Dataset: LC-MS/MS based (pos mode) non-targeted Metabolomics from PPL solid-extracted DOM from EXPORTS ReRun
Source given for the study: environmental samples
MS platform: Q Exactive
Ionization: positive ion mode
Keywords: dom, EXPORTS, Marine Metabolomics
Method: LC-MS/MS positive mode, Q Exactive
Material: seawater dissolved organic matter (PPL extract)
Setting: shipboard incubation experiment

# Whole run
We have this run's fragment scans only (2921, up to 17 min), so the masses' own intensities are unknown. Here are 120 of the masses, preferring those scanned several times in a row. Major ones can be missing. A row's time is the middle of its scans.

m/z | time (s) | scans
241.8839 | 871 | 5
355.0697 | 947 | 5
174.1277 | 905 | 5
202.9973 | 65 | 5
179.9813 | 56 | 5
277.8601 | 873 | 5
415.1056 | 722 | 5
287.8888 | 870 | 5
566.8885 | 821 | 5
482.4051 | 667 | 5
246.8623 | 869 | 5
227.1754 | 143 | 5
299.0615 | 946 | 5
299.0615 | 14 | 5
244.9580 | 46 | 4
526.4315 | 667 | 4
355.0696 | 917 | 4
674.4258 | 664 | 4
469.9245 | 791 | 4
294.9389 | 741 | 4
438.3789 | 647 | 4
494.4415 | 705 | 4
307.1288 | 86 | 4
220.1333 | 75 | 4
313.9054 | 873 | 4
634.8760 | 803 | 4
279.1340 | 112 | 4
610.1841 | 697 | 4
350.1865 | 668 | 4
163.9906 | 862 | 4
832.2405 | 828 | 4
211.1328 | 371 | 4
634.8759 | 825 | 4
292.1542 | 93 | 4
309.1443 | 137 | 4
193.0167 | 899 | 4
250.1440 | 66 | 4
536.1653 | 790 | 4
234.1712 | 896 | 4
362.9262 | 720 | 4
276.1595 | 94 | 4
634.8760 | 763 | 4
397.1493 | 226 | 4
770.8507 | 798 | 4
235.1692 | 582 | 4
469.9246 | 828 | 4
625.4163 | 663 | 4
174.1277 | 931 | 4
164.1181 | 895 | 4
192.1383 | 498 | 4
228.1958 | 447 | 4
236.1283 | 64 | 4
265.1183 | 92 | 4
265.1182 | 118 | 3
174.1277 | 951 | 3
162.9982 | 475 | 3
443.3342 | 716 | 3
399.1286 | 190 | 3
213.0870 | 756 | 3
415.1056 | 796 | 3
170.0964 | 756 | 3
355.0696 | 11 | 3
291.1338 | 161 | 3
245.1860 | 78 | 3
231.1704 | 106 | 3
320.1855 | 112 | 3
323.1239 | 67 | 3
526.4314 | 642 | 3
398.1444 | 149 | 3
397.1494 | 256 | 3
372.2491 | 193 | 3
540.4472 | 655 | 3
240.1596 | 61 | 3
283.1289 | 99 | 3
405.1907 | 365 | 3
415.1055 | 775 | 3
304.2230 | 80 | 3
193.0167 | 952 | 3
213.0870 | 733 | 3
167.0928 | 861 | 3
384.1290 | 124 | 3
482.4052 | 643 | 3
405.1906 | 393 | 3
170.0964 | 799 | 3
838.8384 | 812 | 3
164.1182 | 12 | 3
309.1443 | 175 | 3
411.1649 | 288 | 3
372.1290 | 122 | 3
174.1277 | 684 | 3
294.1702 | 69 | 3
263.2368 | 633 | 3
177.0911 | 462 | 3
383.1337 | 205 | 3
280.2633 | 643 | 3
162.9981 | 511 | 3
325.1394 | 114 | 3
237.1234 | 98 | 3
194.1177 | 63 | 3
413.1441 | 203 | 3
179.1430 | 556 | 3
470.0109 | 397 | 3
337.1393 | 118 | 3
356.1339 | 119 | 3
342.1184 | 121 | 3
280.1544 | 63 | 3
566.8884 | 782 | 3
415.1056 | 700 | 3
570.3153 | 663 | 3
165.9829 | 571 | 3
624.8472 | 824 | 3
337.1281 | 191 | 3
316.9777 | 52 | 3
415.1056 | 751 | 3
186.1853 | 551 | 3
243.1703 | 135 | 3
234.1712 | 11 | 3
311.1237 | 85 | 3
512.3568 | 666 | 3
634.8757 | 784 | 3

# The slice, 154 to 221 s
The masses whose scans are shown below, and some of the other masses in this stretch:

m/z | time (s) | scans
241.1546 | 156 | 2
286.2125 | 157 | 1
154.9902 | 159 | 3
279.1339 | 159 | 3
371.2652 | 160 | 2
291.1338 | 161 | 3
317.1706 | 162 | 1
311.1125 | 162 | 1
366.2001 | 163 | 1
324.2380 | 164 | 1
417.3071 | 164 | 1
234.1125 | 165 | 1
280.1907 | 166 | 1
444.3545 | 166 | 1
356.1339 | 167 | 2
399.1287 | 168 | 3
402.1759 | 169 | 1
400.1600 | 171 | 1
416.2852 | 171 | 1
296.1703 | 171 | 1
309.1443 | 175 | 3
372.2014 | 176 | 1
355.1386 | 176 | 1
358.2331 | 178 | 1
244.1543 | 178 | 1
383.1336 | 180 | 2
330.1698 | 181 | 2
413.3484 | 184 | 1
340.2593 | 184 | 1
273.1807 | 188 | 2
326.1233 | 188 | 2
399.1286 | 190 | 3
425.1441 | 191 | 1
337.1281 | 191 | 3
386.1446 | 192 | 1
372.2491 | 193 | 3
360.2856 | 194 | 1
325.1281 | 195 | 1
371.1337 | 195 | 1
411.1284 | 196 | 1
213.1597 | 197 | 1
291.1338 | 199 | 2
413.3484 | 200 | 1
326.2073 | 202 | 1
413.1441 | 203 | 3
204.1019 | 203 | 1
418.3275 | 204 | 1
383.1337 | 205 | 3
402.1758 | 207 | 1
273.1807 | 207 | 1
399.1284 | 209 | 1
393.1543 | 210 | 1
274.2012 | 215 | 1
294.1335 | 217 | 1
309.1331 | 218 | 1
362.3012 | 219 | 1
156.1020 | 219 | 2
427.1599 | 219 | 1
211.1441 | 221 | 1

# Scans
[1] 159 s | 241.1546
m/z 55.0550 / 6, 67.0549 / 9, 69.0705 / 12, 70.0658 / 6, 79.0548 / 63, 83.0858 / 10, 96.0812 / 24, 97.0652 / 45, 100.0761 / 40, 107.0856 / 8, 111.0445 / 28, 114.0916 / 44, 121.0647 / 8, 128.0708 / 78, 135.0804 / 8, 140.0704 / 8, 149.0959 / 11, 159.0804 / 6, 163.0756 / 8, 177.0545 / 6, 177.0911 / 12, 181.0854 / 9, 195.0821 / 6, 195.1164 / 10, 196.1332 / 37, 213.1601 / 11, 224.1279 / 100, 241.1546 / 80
Likely formula C12H20N2O3 ([M+H]+, ion C12H21N2O3+). (p = 0.81).
Peak assignments: 241.1546 C12H21N2O3+ (precursor) | 224.1279 C12H18NO3+ (NH3 lost) | 213.1601 C11H21N2O2+ (CO lost) | 196.1332 C11H18NO2+ (CH3NO lost) | 181.0854 C10H13O3+ (C2H8N2 lost) | 177.0911 C11H13O2+ | 163.0756 C10H11O2+ | 159.0804 C11H11O+ | 149.0959 C10H13O+ (C2H8N2O2 lost) | 140.0704 C7H10NO2+ | 135.0804 C9H11O+ | 128.0708 C6H10NO2+ | 121.0647 C8H9O+ | 114.0916 C6H12NO+ | 111.0445 C6H7O2+ | 107.0856 C8H11+ | 100.0761 C5H10NO+ | 97.0652 C6H9O+ | 96.0812 C6H10N+ | 83.0858 C6H11+ | 79.0548 C6H7+ | 70.0658 C4H8N+ | 69.0705 C5H9+ | 67.0549 C5H7+ | 55.0550 C4H7+

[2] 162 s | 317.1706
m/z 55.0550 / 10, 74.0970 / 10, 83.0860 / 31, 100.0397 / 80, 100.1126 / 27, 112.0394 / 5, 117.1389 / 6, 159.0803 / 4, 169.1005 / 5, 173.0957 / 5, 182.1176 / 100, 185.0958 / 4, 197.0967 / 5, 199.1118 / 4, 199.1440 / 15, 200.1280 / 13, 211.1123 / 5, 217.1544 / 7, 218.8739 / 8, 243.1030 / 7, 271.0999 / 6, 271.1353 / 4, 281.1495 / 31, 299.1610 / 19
[M+H]+ of C14H24N2O6; best candidate, uncertain: O=C(O)CCC(=O)NCCCCCCNC(=O)CCC(=O)O. (p = 0.53). Class: Carboxylic acids and derivatives.
Structure candidates for C14H24N2O6 [M+H]+, most likely first: O=C(O)CCC(=O)NCCCCCCNC(=O)CCC(=O)O, p=0.53 | none of these, p=0.47
Peak assignments: 299.1610 C14H23N2O5+ (H2O lost) | 281.1495 C14H21N2O4+ (2 H2O lost) | 217.1544 C10H21N2O3+ | 200.1280 C10H18NO3+ | 199.1440 C10H19N2O2+ | 185.0958 C13H13O+ | 182.1176 C10H16NO2+ | 173.0957 C12H13O+ | 159.0803 C11H11O+ | 117.1389 C6H17N2+ | 112.0394 C5H6NO2+ | 100.1126 C6H14N+ | 100.0397 C4H6NO2+ | 83.0860 C6H11+ | 74.0970 C4H12N+ | 55.0550 C4H7+

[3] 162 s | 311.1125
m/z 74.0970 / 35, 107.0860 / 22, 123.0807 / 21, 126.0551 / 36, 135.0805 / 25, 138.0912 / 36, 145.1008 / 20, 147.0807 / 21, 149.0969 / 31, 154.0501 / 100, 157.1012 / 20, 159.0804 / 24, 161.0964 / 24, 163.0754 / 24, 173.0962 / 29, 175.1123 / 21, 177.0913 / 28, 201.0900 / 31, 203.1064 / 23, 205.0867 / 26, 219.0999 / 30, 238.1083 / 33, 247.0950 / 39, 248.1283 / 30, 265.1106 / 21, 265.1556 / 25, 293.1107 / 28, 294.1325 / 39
Likely formula C15H18O7 ([M+H]+, ion C15H19O7+). (p = 0.82).
Peak assignments: 205.0867 C12H13O3+ | 203.1064 C13H15O2+ | 177.0913 C11H13O2+ | 175.1123 C12H15O+ | 173.0962 C12H13O+ | 163.0754 C10H11O2+ | 161.0964 C11H13O+ | 159.0804 C11H11O+ | 157.1012 C12H13+ | 149.0969 C10H13O+ | 147.0807 C10H11O+ | 145.1008 C11H13+ | 135.0805 C9H11O+ | 123.0807 C8H11O+ | 107.0860 C8H11+

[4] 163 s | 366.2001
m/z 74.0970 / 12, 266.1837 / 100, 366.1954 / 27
Likely formula C16H29N3O5 ([M+Na]+, ion C16H29N3NaO5+). (p = 0.81).
Peak assignments: 266.1837 C12H25N3NaO2+ | 74.0970 C4H12N+

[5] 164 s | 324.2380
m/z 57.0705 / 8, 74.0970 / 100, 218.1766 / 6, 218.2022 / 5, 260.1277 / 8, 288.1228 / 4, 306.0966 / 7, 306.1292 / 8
Best ion formula, uncertain: C15H34NO6+. (p = 0.67).
Peak assignments: 218.1766 C11H24NO3+ | 74.0970 C4H12N+ | 57.0705 C4H9+

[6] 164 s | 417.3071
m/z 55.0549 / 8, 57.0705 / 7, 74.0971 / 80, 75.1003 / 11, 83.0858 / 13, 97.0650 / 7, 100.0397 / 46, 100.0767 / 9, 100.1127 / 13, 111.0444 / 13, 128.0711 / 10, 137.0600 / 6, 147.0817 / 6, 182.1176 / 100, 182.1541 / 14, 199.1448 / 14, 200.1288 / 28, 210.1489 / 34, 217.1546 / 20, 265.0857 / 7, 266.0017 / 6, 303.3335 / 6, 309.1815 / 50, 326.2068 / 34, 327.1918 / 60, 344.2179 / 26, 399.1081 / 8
Low-mass fragments fit 137.0600 C8H9O2+, 128.0711 C6H10NO2+, 111.0444 C6H7O2+, 100.1127 C6H14N+, 100.0397 C4H6NO2+, 97.0650 C6H9O+, 83.0858 C6H11+, 74.0971 C4H12N+. Ranked ion formulas (unconfirmed): C20H41N4O5+ 0.26.

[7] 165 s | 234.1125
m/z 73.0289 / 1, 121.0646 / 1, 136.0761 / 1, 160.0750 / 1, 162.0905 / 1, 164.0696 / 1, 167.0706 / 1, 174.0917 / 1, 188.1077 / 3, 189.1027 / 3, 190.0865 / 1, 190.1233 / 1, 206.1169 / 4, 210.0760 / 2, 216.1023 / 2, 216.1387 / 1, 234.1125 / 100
The ion is C13H16NO3+.

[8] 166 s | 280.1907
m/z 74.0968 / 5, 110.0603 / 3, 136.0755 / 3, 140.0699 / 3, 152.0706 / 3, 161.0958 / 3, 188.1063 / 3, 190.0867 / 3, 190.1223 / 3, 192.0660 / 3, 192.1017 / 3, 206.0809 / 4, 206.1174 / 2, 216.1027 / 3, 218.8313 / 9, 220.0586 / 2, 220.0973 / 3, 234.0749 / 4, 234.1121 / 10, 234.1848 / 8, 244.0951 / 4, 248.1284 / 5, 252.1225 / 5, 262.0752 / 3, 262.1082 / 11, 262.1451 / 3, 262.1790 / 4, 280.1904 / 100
Likely formula C16H25NO3 ([M+H]+, ion C16H26NO3+).

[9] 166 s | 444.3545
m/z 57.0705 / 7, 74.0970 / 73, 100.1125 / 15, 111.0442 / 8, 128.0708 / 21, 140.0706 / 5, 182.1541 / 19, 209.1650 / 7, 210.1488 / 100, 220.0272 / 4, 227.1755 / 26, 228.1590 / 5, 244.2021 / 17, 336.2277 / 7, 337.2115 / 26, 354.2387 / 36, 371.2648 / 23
Low-mass fragments fit 140.0706 C7H10NO2+, 128.0708 C6H10NO2+, 111.0442 C6H7O2+, 100.1125 C6H14N+, 74.0970 C4H12N+.

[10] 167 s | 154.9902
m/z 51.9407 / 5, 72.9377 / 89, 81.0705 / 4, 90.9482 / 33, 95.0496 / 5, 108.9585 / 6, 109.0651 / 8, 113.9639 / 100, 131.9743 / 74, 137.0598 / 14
Likely inorganic or metal-containing ion. (p = 0.80)

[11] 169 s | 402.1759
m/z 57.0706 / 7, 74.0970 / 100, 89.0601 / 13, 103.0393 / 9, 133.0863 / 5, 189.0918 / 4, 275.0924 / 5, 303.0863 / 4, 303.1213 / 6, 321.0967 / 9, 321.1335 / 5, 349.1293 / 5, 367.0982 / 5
Best ion formula, uncertain: C18H28NO9+. This scan alone may not settle the call. (p = 0.78).
Peak assignments: 349.1293 C18H21O7+ (2 H2O + NH3 lost) | 321.1335 C17H21O6+ | 321.0967 C16H17O7+ | 303.0863 C16H15O6+ | 275.0924 C15H15O5+ | 189.0918 C12H13O2+ | 133.0863 C6H13O3+ | 103.0393 C4H7O3+ | 89.0601 C4H9O2+ | 57.0706 C4H9+

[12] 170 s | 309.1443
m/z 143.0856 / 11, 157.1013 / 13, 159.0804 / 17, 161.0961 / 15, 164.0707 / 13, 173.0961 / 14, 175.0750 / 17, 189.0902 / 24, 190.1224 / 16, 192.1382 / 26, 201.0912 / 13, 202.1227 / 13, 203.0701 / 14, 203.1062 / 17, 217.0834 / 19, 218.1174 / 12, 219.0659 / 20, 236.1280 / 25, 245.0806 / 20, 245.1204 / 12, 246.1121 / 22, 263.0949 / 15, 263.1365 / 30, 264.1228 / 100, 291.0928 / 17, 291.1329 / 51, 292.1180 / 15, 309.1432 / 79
Losses from the precursor: NH3 to 292.1180, CH3NO to 264.1228. Low-mass fragments fit 173.0961 C12H13O+, 161.0961 C11H13O+, 159.0804 C11H11O+, 157.1013 C12H13+, 143.0856 C11H11+.

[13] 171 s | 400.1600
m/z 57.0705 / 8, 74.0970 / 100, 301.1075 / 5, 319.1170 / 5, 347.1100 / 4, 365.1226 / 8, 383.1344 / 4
Best ion formula, uncertain: C18H26NO9+. (p = 0.73).
Peak assignments: 383.1344 C18H23O9+ (NH3 lost) | 301.1075 C17H17O5+ | 74.0970 C4H12N+ | 57.0705 C4H9+

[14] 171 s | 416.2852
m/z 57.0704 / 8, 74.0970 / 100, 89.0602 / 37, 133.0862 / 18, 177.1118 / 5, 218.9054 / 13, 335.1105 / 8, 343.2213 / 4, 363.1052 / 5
Best ion formula, uncertain: C18H42NO9+. (p = 0.50).
Peak assignments: 177.1118 C8H17O4+ | 133.0862 C6H13O3+ | 89.0602 C4H9O2+ | 57.0704 C4H9+

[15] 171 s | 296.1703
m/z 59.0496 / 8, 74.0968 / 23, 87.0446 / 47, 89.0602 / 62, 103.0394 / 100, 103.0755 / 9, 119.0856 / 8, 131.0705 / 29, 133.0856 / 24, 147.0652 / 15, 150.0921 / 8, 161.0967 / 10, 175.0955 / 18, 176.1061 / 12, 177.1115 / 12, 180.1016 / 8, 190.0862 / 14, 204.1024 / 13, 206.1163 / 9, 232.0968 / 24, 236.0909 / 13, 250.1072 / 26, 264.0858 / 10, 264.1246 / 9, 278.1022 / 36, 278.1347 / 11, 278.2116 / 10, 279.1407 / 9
Best ion formula, uncertain: C12H26NO7+. This scan alone may not settle the call. (p = 0.90).
Peak assignments: 180.1016 C10H14NO2+ | 161.0967 C11H13O+ | 150.0921 C9H12NO+ | 147.0652 C6H11O4+ | 133.0856 C6H13O3+ | 131.0705 C6H11O3+ | 119.0856 C9H11+ | 103.0755 C5H11O2+ | 103.0394 C4H7O3+ | 89.0602 C4H9O2+ | 87.0446 C4H7O2+ | 59.0496 C3H7O+

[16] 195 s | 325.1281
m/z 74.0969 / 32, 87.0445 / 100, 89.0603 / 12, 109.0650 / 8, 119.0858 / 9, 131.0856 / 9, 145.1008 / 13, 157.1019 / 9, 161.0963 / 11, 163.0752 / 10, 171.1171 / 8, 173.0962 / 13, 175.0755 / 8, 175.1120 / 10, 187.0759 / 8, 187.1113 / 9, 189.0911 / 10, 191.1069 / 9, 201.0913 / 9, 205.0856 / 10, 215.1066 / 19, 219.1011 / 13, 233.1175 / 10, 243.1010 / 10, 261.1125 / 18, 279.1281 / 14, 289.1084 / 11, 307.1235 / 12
Likely formula C16H20O7 ([M+H]+, ion C16H21O7+). (p = 0.94).
Peak assignments: 289.1084 C16H17O5+ (2 H2O lost) | 261.1125 C15H17O4+ (CH2O2 + H2O lost) | 233.1175 C14H17O3+ (C2H4O4 lost) | 215.1066 C14H15O2+ | 205.0856 C12H13O3+ | 201.0913 C13H13O2+ | 191.1069 C12H15O2+ | 189.0911 C12H13O2+ | 187.1113 C13H15O+ | 187.0759 C12H11O2+ | 175.1120 C12H15O+ | 175.0755 C11H11O2+ | 173.0962 C12H13O+ | 171.1171 C13H15+ | 163.0752 C10H11O2+ | 161.0963 C11H13O+ | 157.1019 C12H13+ | 145.1008 C11H13+ | 131.0856 C10H11+ | 119.0858 C9H11+ | 109.0650 C7H9O+ | 89.0603 C4H9O2+ | 87.0445 C4H7O2+

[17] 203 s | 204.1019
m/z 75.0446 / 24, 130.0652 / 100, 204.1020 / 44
The ion is C12H14NO2+. (p = 0.99).
Peak assignments: 204.1020 C12H14NO2+ (precursor) | 130.0652 C9H8N+ (C3H6O2 lost) | 75.0446 C3H7O2+

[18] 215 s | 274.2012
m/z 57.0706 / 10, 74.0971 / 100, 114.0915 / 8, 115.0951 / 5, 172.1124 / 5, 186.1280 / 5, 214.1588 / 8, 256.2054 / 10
The ion is C14H28NO4+. This scan alone may not settle the call. (p = 0.98).
Peak assignments: 186.1280 C13H16N+ | 172.1124 C12H14N+ | 114.0915 C6H12NO+ | 74.0971 C4H12N+ | 57.0706 C4H9+

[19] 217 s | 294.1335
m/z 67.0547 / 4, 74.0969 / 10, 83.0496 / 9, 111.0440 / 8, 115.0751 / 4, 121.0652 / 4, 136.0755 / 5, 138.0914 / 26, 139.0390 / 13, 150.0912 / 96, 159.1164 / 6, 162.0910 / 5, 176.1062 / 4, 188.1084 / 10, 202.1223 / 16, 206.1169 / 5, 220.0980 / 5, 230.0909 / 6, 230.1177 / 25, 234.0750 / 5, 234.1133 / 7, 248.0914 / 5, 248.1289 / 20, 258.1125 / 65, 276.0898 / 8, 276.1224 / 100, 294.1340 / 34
Likely formula C15H19NO5 ([M+H]+, ion C15H20NO5+). (p = 0.81).
Peak assignments: 294.1340 C15H20NO5+ (precursor) | 258.1125 C15H16NO3+ (2 H2O lost) | 248.1289 C14H18NO3+ (CH2O2 lost) | 248.0914 C13H14NO4+ (C2H6O lost) | 234.1133 C13H16NO3+ (C2H4O2 lost) | 230.1177 C14H16NO2+ (CH2O2 + H2O lost) | 220.0980 C12H14NO3+ (C3H6O2 lost) | 202.1223 C13H16NO+ (C2H4O4 lost) | 188.1084 C12H14NO+ | 162.0910 C10H12NO+ | 159.1164 C12H15+ | 150.0912 C9H12NO+ | 139.0390 C7H7O3+ | 138.0914 C8H12NO+ | 136.0755 C8H10NO+ | 121.0652 C8H9O+ | 115.0751 C6H11O2+ | 111.0440 C6H7O2+ | 83.0496 C5H7O+ | 74.0969 C4H12N+ | 67.0547 C5H7+

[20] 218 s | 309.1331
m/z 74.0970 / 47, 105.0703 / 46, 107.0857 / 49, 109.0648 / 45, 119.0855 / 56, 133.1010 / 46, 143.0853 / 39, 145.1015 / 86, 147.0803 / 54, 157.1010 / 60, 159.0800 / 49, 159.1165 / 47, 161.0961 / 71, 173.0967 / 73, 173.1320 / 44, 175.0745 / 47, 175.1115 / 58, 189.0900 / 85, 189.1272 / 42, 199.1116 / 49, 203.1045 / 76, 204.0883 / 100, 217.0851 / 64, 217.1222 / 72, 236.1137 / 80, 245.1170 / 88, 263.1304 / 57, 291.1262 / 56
Likely formula C16H20O6 ([M+H]+, ion C16H21O6+). (p = 0.87).
Structure candidates for C16H20O6 [M+H]+, most likely first: Cornexistin, CC=C1CC2=C(C(=O)OC2=O)C(CCC)C(O)C(=O)CC1O, p=0.13 | none of these, p=0.87
Peak assignments: 245.1170 C15H17O3+ (CH2O2 + H2O lost) | 217.1222 C14H17O2+ (C2H4O4 lost) | 199.1116 C14H15O+ | 189.1272 C13H17O+ | 175.1115 C12H15O+ | 173.1320 C13H17+ | 173.0967 C12H13O+ | 161.0961 C11H13O+ | 159.1165 C12H15+ | 159.0800 C11H11O+ | 157.1010 C12H13+ | 147.0803 C10H11O+ | 145.1015 C11H13+ | 143.0853 C11H11+ | 133.1010 C10H13+ | 119.0855 C9H11+ | 109.0648 C7H9O+ | 107.0857 C8H11+ | 105.0703 C8H9+

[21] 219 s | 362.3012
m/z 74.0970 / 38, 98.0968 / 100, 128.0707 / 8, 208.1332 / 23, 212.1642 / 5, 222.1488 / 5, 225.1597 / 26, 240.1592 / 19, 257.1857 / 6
Low-mass fragments fit 128.0707 C6H10NO2+, 98.0968 C6H12N+, 74.0970 C4H12N+. Ranked ion formulas (unconfirmed): C18H40N3O4+ 0.30.

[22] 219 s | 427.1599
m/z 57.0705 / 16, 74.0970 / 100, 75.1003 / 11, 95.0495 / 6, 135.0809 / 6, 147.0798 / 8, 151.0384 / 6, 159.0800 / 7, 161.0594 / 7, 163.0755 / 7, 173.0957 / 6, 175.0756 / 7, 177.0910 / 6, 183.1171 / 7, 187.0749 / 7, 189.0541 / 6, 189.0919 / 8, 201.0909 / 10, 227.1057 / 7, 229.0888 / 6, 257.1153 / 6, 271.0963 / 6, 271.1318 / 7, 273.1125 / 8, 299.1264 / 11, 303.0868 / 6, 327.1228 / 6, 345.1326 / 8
Best ion formula, uncertain: C20H27O10+. This ion alone may not settle the call. Some main peaks are unassigned, so the spectrum may be mixed.

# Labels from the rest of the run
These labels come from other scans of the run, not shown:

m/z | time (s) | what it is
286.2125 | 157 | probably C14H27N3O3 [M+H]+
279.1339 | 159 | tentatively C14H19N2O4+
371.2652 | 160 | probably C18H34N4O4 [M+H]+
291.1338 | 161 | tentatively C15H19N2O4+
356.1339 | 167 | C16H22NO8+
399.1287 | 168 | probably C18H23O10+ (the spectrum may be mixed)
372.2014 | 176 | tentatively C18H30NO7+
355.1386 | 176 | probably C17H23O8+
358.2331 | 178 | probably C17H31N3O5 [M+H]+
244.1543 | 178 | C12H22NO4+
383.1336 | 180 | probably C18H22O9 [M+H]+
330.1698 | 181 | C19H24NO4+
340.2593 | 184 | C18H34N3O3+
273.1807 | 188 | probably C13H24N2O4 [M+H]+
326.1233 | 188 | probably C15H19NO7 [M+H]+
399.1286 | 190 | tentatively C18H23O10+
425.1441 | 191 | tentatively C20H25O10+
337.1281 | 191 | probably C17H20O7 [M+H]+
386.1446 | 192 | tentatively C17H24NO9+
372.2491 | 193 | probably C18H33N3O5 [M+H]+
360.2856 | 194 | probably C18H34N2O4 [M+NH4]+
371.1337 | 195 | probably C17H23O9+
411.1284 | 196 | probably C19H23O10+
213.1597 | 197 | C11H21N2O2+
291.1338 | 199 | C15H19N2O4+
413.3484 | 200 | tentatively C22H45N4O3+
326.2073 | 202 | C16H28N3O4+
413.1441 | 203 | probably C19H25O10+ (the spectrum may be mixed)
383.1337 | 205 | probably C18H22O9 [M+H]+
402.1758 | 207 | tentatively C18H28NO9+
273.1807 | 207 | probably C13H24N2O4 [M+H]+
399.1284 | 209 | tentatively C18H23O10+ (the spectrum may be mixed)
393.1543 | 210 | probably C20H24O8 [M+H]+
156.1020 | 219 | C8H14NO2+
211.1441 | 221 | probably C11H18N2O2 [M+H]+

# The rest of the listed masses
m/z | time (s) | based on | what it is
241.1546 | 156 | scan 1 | probably C12H20N2O3 [M+H]+
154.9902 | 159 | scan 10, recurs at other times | probably an inorganic or metal-containing ion (perhaps background, or a peak's tail)
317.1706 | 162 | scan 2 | tentatively O=C(O)CCC(=O)NCCCCCCNC(=O)CCC(=O)O, C14H24N2O6 [M+H]+, usually a lab contaminant
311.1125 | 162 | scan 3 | probably C15H18O7 [M+H]+
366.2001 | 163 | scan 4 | probably C16H29N3O5 [M+Na]+
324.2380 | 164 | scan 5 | tentatively C15H34NO6+
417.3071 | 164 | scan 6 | not assigned
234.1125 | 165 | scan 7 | probably C13H16NO3+
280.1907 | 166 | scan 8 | probably C16H25NO3 [M+H]+
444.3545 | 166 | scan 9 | not assigned
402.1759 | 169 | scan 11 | tentatively C18H28NO9+
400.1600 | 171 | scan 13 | tentatively C18H26NO9+
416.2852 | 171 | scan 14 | tentatively C18H42NO9+, in a PEG-type series, so probably a contaminant
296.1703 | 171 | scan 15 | tentatively C12H26NO7+
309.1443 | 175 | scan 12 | not assigned
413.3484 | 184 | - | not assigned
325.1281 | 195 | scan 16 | probably C16H20O7 [M+H]+
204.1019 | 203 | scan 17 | C12H14NO2+
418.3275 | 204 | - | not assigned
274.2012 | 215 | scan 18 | probably C14H28NO4+
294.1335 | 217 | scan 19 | probably C15H19NO5 [M+H]+
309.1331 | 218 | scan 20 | probably C16H20O6 [M+H]+
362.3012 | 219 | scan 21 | not assigned
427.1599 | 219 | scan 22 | tentatively C20H27O10+ (the spectrum may be mixed)